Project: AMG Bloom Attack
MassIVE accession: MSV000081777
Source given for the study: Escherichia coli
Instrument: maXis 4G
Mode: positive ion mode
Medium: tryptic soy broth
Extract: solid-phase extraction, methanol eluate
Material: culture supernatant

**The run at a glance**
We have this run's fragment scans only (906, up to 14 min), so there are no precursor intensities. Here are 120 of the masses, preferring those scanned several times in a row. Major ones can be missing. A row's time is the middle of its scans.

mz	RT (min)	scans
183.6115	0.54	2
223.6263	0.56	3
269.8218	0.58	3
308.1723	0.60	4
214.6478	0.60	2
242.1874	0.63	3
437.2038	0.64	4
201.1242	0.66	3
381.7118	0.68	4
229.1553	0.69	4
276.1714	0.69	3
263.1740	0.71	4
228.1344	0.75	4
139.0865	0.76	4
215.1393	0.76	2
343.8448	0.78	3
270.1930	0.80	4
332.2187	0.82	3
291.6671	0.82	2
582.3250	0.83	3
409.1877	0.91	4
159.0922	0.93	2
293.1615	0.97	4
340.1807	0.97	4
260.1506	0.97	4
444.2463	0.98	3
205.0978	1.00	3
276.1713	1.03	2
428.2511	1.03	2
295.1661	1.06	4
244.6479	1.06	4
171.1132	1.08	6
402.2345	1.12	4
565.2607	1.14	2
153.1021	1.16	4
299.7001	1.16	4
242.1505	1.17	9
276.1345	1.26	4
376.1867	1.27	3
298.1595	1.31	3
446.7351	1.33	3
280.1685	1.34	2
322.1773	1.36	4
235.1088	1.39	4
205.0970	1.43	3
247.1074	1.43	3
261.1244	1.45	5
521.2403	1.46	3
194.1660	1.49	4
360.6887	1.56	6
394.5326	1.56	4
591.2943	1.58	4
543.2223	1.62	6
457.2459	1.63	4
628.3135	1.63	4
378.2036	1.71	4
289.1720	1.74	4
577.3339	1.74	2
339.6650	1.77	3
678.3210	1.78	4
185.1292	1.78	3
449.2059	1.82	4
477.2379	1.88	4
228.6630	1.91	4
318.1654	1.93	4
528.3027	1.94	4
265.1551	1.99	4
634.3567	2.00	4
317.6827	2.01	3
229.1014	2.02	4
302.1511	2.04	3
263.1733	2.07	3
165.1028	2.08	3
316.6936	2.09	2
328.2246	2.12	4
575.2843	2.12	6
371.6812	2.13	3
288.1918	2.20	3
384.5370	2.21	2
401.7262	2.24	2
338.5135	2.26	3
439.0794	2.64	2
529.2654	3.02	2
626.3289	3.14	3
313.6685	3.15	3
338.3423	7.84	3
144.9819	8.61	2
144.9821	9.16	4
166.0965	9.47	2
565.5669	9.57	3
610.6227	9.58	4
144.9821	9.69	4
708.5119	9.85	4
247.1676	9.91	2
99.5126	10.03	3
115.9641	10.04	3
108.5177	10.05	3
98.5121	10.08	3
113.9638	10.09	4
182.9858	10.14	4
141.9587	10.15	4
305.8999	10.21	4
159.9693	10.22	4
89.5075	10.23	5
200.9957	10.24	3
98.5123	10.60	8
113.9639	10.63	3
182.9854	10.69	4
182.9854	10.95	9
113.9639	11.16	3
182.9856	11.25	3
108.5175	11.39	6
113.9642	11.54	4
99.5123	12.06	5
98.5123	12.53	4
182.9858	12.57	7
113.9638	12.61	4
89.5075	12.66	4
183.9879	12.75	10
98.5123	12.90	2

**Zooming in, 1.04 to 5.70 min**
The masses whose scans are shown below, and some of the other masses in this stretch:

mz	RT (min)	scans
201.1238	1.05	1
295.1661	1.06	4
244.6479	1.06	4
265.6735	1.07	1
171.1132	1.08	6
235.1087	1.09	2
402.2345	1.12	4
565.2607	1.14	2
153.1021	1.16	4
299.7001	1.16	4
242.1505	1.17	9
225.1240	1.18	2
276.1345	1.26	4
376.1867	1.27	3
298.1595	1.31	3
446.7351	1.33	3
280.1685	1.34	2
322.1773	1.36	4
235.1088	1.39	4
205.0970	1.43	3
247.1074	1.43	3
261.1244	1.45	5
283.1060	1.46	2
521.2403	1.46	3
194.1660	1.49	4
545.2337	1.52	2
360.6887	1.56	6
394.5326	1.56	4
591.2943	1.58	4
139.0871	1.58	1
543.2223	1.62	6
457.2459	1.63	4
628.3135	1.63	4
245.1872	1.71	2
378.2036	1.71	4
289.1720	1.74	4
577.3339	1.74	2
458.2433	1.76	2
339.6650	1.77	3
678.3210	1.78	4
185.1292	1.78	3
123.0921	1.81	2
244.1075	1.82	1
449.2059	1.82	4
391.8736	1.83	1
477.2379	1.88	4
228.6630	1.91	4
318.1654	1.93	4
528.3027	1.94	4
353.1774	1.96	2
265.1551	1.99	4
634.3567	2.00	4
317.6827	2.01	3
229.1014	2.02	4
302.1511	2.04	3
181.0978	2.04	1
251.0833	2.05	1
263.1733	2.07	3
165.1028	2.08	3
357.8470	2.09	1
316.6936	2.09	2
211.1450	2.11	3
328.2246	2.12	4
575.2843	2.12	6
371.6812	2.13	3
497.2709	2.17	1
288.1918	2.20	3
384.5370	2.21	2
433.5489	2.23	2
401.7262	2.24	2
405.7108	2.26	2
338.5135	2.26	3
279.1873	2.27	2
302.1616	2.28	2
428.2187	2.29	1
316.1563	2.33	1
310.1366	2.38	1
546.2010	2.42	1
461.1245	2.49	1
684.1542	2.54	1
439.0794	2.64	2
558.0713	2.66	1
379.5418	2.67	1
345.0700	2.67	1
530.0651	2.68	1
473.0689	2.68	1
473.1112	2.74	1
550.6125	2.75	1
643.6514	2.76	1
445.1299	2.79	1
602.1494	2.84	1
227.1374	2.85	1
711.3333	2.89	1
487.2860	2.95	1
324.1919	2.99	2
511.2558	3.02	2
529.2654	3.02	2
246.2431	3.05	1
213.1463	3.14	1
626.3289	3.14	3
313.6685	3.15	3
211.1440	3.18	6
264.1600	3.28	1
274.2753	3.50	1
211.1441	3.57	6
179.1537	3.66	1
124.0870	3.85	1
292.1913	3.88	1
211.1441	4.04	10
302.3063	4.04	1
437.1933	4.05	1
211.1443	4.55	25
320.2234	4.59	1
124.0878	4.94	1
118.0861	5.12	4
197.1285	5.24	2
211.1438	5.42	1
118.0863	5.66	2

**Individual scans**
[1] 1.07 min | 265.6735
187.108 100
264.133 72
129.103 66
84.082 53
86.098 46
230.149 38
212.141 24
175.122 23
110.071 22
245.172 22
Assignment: Not annotated.

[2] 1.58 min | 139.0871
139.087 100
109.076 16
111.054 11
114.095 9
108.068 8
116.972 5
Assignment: Ion C7H11N2O+, likely [M+H]+ of C7H10N2O; structure open.
Structure candidates for C7H10N2O [M+H]+, most likely first:
- 2-Ethoxy-3-methylpyrazine, CCOc1nccnc1C: 35%
- 2-Ethoxy-6-methylpyrazine, CCOc1cncc(C)n1: 6%
- 2-Ethoxy-5-methylpyrazine, CCOc1cnc(C)cn1: 3%
- other: 56%
Peak assignments:
- 109.076 C6H9N2+ (CH2O lost)
- 111.054 C5H7N2O+ (C2H4 lost)
- 139.087 C7H11N2O+ precursor

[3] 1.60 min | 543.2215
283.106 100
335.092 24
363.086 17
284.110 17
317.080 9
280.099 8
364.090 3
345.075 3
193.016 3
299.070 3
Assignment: Composition C28H32N4NaO6+; not identified further.

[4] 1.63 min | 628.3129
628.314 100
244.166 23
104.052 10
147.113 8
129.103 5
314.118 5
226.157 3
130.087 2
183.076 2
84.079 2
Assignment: Ion C27H46N7O8S+, likely [M+H]+ of C27H45N7O8S; structure open. Likely class: Polypeptides.
Structure candidates for C27H45N7O8S [M+H]+, most likely first:
- CSCCC(NC(=O)C(C)NC(=O)C1CCC(=O)N1)C(=O)NC(C)C(=O)N1CCCC1C(=O)NC(CCCCN)C(=O)O (in silico): 20%
- other: 80%
Peak assignments:
- 84.079 C5H10N+
- 104.052 C4H10NS+
- 129.103 C6H13N2O+
- 130.087 C6H12NO2+
- 147.113 C6H15N2O2+
- 183.076 C8H11N2O3+
- 226.157 C16H20N+
- 628.314 C27H46N7O8S+ precursor

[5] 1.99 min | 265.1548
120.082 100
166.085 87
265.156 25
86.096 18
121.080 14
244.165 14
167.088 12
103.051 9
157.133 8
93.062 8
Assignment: Ion C14H21N2O3+, likely [M+H]+ of C14H20N2O3; structure open. A better scan would help confirm this.
Peak assignments:
- 86.096 C5H12N+ (C9H9NO3 lost)
- 103.051 C3H7N2O2+ (C11H14O lost)
- 120.082 C8H10N+ (C6H11NO3 lost)
- 157.133 C8H17N2O+ (C6H4O2 lost)
- 166.085 C9H12NO2+ (C5H9NO lost)
- 265.156 C14H21N2O3+ precursor

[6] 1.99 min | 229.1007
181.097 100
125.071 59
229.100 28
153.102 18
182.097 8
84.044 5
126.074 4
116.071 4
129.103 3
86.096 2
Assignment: Tentatively cyclo(methionylpropyl), CSCCC1NC(=O)C2CCCN2C1=O or a related isomer (C10H16N2O2S, [M+H]+).
Peak assignments:
- 84.044 C4H6NO+ (C6H11NOS lost)
- 125.071 C6H9N2O+ (C4H8OS lost)
- 153.102 C8H13N2O+ (C2H4OS lost)
- 181.097 C9H13N2O2+ (CH4S lost)
- 229.100 C10H17N2O2S+ precursor

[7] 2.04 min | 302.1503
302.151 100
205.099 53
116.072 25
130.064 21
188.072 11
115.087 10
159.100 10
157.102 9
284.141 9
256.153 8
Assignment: Best ion formula, uncertain: C16H20N3O3+.

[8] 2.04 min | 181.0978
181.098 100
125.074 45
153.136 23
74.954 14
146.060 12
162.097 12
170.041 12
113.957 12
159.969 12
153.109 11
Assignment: Composition C9H13N2O2+; not identified further. A better scan would help confirm this. Much of the strong signal is not assigned to this ion.

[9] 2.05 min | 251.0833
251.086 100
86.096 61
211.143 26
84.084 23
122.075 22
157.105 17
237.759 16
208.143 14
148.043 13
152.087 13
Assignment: Appears at about the same time as scan 6, and together they fit one molecule, C10H16N2O2S, as [M+H]+ there and [M+Na]+ here. Going by this scan only: Low-mass fragments fit 86.096 C5H12N+. Possible markers: 86.096 (leucine or isoleucine immonium).

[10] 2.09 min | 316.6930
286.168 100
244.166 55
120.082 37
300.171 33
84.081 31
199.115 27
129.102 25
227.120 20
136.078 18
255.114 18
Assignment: Low-mass fragments fit 84.081 C5H10N+. Possible markers: 84.081 (lysine or pipecolate immonium).

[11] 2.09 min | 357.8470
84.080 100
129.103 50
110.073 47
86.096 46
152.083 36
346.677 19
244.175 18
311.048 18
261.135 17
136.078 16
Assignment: Low-mass fragments fit 86.096 C5H12N+, 84.080 C5H10N+. Possible markers: 86.096 (leucine or isoleucine immonium), 84.080 (lysine or pipecolate immonium).

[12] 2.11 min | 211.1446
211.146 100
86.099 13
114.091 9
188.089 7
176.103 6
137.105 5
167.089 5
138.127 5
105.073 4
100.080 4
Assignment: Best ion formula, uncertain: C11H19N2O2+.

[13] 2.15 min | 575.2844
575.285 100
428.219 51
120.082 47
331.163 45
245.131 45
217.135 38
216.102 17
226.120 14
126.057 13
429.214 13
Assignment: [M+H]+ of C27H38N6O8; probably NC(=O)CCC(NC(=O)C1CCCN1C(=O)C1CCCN1C(=O)C(N)Cc1ccccc1)C(=O)NC(CO)C(=O)O or a near isomer. Likely class: Polypeptides.
Peak assignments:
- 120.082 C8H10N+
- 216.102 C13H14NO2+
- 217.135 C13H17N2O+
- 245.131 C19H17+
- 428.219 C23H30N3O5+ (C4H9N3O3 lost)
- 429.214 C22H29N4O5+ (C5H10N2O3 lost)
- 575.285 C27H39N6O8+ precursor

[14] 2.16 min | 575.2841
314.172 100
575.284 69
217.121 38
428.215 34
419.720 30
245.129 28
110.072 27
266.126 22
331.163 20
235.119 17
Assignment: Tentatively NC(=O)CCC(NC(=O)C1CCCN1C(=O)C1CCCN1C(=O)C(N)Cc1ccccc1)C(=O)NC(CO)C(=O)O or a related isomer (C27H38N6O8, [M+H]+). Likely class: Polypeptides.
Structure candidates for C27H38N6O8 [M+H]+, most likely first:
- NC(=O)CCC(NC(=O)C1CCCN1C(=O)C1CCCN1C(=O)C(N)Cc1ccccc1)C(=O)NC(CO)C(=O)O: 40%
- other: 60%
Peak assignments:
- 217.121 C14H17O2+
- 245.129 C14H17N2O2+
- 575.284 C27H39N6O8+ precursor

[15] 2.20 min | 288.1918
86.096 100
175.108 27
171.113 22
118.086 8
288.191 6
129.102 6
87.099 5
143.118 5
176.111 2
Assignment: Tentatively Ile-Gly-Val, CCC(C)C(N)C(=O)NCC(=O)NC(C(=O)O)C(C)C or a related isomer (C13H25N3O4, [M+H]+). Likely class: Polypeptides.
Peak assignments:
- 86.096 C5H12N+
- 118.086 C5H12NO2+ (C8H14N2O2 lost)
- 129.102 C6H13N2O+ (C7H13NO3 lost)
- 143.118 C7H15N2O+ (C6H11NO3 lost)
- 171.113 C8H15N2O2+ (C5H11NO2 lost)
- 175.108 C7H15N2O3+ (C6H11NO lost)
- 288.191 C13H26N3O4+ precursor

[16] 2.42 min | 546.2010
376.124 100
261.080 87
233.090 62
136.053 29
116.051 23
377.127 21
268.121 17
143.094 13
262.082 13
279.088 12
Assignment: Formula candidates: C24H36NO11S+ 0.10.

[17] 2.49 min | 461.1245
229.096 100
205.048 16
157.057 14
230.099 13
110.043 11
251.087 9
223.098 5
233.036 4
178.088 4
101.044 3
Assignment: No confident match or formula.

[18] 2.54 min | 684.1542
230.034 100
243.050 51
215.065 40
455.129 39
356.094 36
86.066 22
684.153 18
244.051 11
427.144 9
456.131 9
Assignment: Formula candidates: C32H30NO16+ 0.12.

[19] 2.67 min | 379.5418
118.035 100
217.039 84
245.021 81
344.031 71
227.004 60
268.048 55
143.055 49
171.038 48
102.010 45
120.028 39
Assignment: Low-mass fragments fit 171.038 C6H7N2O4+.

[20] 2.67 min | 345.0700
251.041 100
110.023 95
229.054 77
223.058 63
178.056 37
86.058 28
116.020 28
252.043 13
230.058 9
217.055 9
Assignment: No annotation.

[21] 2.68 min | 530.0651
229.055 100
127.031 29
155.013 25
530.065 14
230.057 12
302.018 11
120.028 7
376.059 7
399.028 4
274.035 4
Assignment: Formula candidates: C13H26NO17P2+ 0.26.

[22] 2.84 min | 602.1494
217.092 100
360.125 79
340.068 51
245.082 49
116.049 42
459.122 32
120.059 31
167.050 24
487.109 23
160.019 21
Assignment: Formula candidates: C20H34N3O14P2+ 0.08.

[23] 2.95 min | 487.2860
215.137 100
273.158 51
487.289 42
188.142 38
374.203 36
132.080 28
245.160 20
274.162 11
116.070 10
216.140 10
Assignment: Ion C26H39N4O5+, likely [M+H]+ of C26H38N4O5; structure open.
Peak assignments:
- 116.070 C5H10NO2+
- 132.080 C9H10N+
- 188.142 C13H18N+
- 215.137 C10H19N2O3+
- 245.160 C10H21N4O3+
- 374.203 C20H28N3O4+ (C6H11NO lost)
- 487.289 C26H39N4O5+ precursor

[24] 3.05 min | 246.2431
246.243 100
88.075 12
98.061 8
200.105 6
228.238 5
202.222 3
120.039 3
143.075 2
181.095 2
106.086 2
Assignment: Best ion formula, uncertain: C14H32NO2+.

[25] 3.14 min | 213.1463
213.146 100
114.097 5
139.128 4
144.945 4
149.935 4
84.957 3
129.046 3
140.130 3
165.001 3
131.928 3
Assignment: Composition C10H22NaO3+; not identified further. This ion alone may not settle the call.

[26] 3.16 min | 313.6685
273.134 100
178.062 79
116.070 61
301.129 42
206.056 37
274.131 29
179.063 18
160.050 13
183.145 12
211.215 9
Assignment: No confident match or formula.

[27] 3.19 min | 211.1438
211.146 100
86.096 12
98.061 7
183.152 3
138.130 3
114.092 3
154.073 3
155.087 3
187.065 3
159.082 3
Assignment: Tentatively Cyclo(proline-leucine), CC(C)CC1NC(=O)C2CCCN2C1=O or a related isomer (C11H18N2O2, [M+H]+).

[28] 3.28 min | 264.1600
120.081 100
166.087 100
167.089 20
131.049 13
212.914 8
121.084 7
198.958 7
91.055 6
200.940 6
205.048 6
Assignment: Ion C15H22NO3+, likely [M+H]+ of C15H21NO3; structure open. A better scan would help confirm this.
Structure candidates for C15H21NO3 [M+H]+, most likely first:
- Phe-C6:0, CCCCCC(=O)NC(Cc1ccccc1)C(=O)O: 11%
- 2-(4-methylpentanoylamino)-3-phenylpropanoic acid, CC(C)CCC(=O)NC(Cc1ccccc1)C(=O)O: 11%
- other: 78%
Peak assignments:
- 91.055 C7H7+ (C8H15NO3 lost)
- 120.081 C8H10N+ (C7H12O3 lost)
- 131.049 C9H7O+ (C6H15NO2 lost)
- 166.087 C9H12NO2+ (C6H10O lost)

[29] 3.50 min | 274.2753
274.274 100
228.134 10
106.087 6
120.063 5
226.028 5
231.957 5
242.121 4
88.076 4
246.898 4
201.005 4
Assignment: Best ion formula, uncertain: C16H36NO2+.

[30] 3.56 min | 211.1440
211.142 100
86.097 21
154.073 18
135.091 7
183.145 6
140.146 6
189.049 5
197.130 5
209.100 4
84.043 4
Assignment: Ion C11H19N2O2+, likely [M+H]+ of C11H18N2O2; structure open.

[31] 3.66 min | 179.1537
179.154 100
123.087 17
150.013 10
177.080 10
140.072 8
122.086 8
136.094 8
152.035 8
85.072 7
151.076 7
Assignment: Composition C11H19N2+; not identified further. A better scan would help confirm this.

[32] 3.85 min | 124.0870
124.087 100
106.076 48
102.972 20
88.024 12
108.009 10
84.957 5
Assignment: Best ion formula, uncertain: C6H10N3+. A better scan would help confirm this.

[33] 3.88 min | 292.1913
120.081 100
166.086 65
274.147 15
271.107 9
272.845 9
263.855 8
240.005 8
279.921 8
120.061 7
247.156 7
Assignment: Tentatively Phe-C8:0, CCCCCCCC(=O)NC(Cc1ccccc1)C(=O)O or a related isomer (C17H25NO3, [M+H]+). Likely class: Carboxylic acids and derivatives.
Structure candidates for C17H25NO3 [M+H]+, most likely first:
- Phe-C8:0, CCCCCCCC(=O)NC(Cc1ccccc1)C(=O)O: 38%
- other: 62%
Peak assignments:
- 120.081 C8H10N+ (C9H16O3 lost)
- 166.086 C9H12NO2+ (C8H14O lost)

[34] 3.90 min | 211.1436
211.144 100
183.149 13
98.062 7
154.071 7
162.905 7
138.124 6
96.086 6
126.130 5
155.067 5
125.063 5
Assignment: Ion C11H19N2O2+, likely [M+H]+ of C11H18N2O2; structure open.

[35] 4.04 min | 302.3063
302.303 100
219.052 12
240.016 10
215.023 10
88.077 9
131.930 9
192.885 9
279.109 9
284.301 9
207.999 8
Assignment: Composition C18H40NO2+; not identified further. A better scan would help confirm this.

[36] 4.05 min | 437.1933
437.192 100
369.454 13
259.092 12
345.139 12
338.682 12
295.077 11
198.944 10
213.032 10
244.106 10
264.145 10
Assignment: Best ion formula, uncertain: C24H30NaO6+. This ion alone may not settle the call.

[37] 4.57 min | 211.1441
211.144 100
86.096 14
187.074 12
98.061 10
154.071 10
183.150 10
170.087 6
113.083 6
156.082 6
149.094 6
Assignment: Ion C11H19N2O2+, likely [M+H]+ of C11H18N2O2; structure open.

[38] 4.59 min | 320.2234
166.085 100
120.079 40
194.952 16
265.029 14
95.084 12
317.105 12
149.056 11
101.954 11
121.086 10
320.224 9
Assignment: Tentatively Phe-C10:0, CCCCCCCCCC(=O)NC(Cc1ccccc1)C(=O)O (C19H29NO3, [M+H]+). Likely class: Carboxylic acids and derivatives.
Structure candidates for C19H29NO3 [M+H]+, most likely first:
- Phe-C10:0, CCCCCCCCCC(=O)NC(Cc1ccccc1)C(=O)O: 56%
- 2-(3,7-dimethyloctanoylamino)-3-phenylpropanoic acid, CC(C)CCCC(C)CC(=O)NC(Cc1ccccc1)C(=O)O: 16%
- other: 28%
Peak assignments:
- 120.079 C8H10N+
- 121.086 C5H13O3+ (C14H17N lost)
- 166.085 C9H12NO2+ (C10H18O lost)
- 320.224 C19H30NO3+ precursor

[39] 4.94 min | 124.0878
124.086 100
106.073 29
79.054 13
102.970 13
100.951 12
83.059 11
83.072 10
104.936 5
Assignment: Best ion formula, uncertain: C6H10N3+. A better scan would help confirm this.

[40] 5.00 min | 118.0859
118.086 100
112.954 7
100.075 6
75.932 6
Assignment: Composition C5H12NO2+; not identified further.

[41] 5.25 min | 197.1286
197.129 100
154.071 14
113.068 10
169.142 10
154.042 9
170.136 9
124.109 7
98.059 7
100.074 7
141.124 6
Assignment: Composition C10H17N2O2+; not identified further. A better scan would help confirm this.

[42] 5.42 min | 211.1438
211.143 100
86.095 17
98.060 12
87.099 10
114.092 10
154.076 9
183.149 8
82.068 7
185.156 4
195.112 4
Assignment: Tentatively Cyclo(proline-leucine), CC(C)CC1NC(=O)C2CCCN2C1=O or a related isomer (C11H18N2O2, [M+H]+). Likely class: Carboxylic acids and derivatives.
Structure candidates for C11H18N2O2 [M+H]+, most likely first:
- Cyclo(proline-leucine), CC(C)CC1NC(=O)C2CCCN2C1=O: 43%
- CCCCC1NC(=O)C2CCCN2C1=O: 3%
- other: 54%
Peak assignments:
- 86.095 C5H12N+ (C6H7NO2 lost)
- 98.060 C5H8NO+ (C6H11NO lost)
- 114.092 C6H12NO+ (C5H7NO lost)
- 183.149 C10H19N2O+ (CO lost)
- 195.112 C10H15N2O2+ (CH4 lost)
- 211.143 C11H19N2O2+ precursor

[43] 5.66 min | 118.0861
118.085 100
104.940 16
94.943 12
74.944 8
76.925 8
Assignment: Best ion formula, uncertain: C5H12NO2+.

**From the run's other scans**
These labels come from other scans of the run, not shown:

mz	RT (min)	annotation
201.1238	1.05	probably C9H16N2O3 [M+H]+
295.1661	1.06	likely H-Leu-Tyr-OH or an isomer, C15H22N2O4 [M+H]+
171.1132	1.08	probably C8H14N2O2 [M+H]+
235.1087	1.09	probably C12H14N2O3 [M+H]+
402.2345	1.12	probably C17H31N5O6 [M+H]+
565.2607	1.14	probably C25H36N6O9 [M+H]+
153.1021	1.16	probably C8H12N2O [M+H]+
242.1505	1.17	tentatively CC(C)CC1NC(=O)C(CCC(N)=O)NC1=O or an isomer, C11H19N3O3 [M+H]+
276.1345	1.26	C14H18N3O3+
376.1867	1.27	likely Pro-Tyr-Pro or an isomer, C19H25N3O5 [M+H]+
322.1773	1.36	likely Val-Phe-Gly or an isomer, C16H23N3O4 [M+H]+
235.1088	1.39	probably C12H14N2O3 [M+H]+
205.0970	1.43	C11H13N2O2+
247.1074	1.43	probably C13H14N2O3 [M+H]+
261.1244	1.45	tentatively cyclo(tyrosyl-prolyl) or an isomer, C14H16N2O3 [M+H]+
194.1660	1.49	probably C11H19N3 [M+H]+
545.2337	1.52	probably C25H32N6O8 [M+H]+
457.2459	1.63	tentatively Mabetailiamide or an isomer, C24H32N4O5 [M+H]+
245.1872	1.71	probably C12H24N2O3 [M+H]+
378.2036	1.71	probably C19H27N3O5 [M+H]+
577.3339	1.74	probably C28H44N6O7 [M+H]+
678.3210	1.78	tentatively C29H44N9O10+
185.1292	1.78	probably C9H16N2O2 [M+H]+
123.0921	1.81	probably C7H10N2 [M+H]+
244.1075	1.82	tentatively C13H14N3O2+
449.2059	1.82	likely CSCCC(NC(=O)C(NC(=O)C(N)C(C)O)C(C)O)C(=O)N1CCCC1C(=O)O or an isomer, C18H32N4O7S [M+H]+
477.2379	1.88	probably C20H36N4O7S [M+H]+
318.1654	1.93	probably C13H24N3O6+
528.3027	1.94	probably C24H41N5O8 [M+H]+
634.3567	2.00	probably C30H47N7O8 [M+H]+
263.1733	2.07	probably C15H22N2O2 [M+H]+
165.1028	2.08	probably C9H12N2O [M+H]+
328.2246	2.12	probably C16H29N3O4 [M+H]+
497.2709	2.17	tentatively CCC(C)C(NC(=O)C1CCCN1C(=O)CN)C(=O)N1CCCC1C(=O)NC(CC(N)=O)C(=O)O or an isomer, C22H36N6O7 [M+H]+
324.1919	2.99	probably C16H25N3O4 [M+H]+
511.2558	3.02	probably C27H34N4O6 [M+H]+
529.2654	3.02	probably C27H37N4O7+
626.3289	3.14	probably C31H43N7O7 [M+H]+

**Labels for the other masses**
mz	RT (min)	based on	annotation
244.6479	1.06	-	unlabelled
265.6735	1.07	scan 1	unlabelled
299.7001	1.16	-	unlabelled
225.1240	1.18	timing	probably [M+H-NH3]+ of the molecule that gives 242.1505 (tentatively CC(C)CC1NC(=O)C(CCC(N)=O)NC1=O or an isomer)
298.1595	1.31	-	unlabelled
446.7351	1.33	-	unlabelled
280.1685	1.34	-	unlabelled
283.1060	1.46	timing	probably [M+Na]+ of the molecule that gives 261.1244 (tentatively cyclo(tyrosyl-prolyl) or an isomer)
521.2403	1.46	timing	probably [2M+H]+ of the molecule that gives 261.1244 (tentatively cyclo(tyrosyl-prolyl) or an isomer)
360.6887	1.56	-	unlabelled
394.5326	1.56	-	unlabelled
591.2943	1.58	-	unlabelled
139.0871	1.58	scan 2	probably C7H10N2O [M+H]+
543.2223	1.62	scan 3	C28H32N4NaO6+
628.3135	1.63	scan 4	probably C27H45N7O8S [M+H]+
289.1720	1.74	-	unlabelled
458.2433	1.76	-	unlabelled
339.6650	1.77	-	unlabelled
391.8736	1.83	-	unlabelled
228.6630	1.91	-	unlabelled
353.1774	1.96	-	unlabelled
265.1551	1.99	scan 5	probably C14H20N2O3 [M+H]+
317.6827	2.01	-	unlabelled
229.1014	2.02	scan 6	tentatively cyclo(methionylpropyl) or an isomer, C10H16N2O2S [M+H]+
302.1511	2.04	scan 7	tentatively C16H20N3O3+
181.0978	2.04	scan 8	probably C9H13N2O2+ (the spectrum may be mixed)
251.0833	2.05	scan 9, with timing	probably [M+Na]+ of the molecule that gives 229.1014 (tentatively cyclo(methionylpropyl) or an isomer)
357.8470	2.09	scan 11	unlabelled
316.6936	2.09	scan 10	unlabelled
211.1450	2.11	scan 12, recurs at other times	tentatively C11H19N2O2+ (perhaps background, or a peak's tail)
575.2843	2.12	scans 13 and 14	likely NC(=O)CCC(NC(=O)C1CCCN1C(=O)C1CCCN1C(=O)C(N)Cc1ccccc1)C(=O)NC(CO)C(=O)O or an isomer, C27H38N6O8 [M+H]+
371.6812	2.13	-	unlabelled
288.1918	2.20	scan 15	tentatively Ile-Gly-Val or an isomer, C13H25N3O4 [M+H]+
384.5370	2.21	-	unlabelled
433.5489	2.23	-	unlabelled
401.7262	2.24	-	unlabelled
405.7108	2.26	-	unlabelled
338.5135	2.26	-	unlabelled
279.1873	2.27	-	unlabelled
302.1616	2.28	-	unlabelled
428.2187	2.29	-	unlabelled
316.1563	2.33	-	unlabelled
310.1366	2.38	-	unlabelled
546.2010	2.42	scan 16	unlabelled
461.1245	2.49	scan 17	unlabelled
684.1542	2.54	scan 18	unlabelled
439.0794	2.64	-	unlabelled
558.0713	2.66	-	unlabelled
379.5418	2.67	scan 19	unlabelled
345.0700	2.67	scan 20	unlabelled
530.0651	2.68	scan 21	unlabelled
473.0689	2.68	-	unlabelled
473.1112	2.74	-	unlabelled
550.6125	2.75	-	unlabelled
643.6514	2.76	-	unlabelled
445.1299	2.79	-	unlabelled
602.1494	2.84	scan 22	unlabelled
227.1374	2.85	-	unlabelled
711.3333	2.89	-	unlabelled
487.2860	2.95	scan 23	probably C26H38N4O5 [M+H]+
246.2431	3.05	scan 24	tentatively C14H32NO2+
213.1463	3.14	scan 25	probably C10H22NaO3+
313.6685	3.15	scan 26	unlabelled
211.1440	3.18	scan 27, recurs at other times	tentatively Cyclo(proline-leucine) or an isomer, C11H18N2O2 [M+H]+ (perhaps background, or a peak's tail)
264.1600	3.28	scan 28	probably C15H21NO3 [M+H]+
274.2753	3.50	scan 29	tentatively C16H36NO2+
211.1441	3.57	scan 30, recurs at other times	probably C11H18N2O2 [M+H]+ (perhaps background, or a peak's tail)
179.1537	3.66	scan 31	probably C11H19N2+
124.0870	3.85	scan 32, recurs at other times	tentatively C6H10N3+ (perhaps background, or a peak's tail)
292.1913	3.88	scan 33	tentatively Phe-C8:0 or an isomer, C17H25NO3 [M+H]+
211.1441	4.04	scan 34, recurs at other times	probably C11H18N2O2 [M+H]+ (perhaps background, or a peak's tail)
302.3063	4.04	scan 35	probably C18H40NO2+
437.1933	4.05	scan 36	tentatively C24H30NaO6+
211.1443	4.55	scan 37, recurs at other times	probably C11H18N2O2 [M+H]+ (perhaps background, or a peak's tail)
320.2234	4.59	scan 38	tentatively Phe-C10:0, C19H29NO3 [M+H]+
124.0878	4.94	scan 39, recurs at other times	tentatively C6H10N3+ (perhaps background, or a peak's tail)
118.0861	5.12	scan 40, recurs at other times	probably C5H12NO2+ (perhaps background, or a peak's tail)
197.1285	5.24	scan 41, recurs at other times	probably C10H17N2O2+ (perhaps background, or a peak's tail)
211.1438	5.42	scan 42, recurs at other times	tentatively Cyclo(proline-leucine) or an isomer, C11H18N2O2 [M+H]+ (perhaps background, or a peak's tail)
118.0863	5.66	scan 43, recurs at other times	tentatively C5H12NO2+ (perhaps background, or a peak's tail)

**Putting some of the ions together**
- At 1.17 min, 2 masses probably come from one molecule, tentatively CC(C)CC1NC(=O)C(CCC(N)=O)NC1=O or an isomer (C11H19N3O3): 242.1505 [M+H]+ and 225.1240 [M+H-NH3]+.
- At 1.45 min, 3 masses probably come from one molecule, tentatively cyclo(tyrosyl-prolyl) or an isomer (C14H16N2O3): 261.1244 [M+H]+, 283.1060 [M+Na]+ and 521.2403 [2M+H]+.
- At 2.02 min, 2 masses probably come from one molecule, tentatively cyclo(methionylpropyl) or an isomer (C10H16N2O2S): 229.1014 [M+H]+ and 251.0833 [M+Na]+.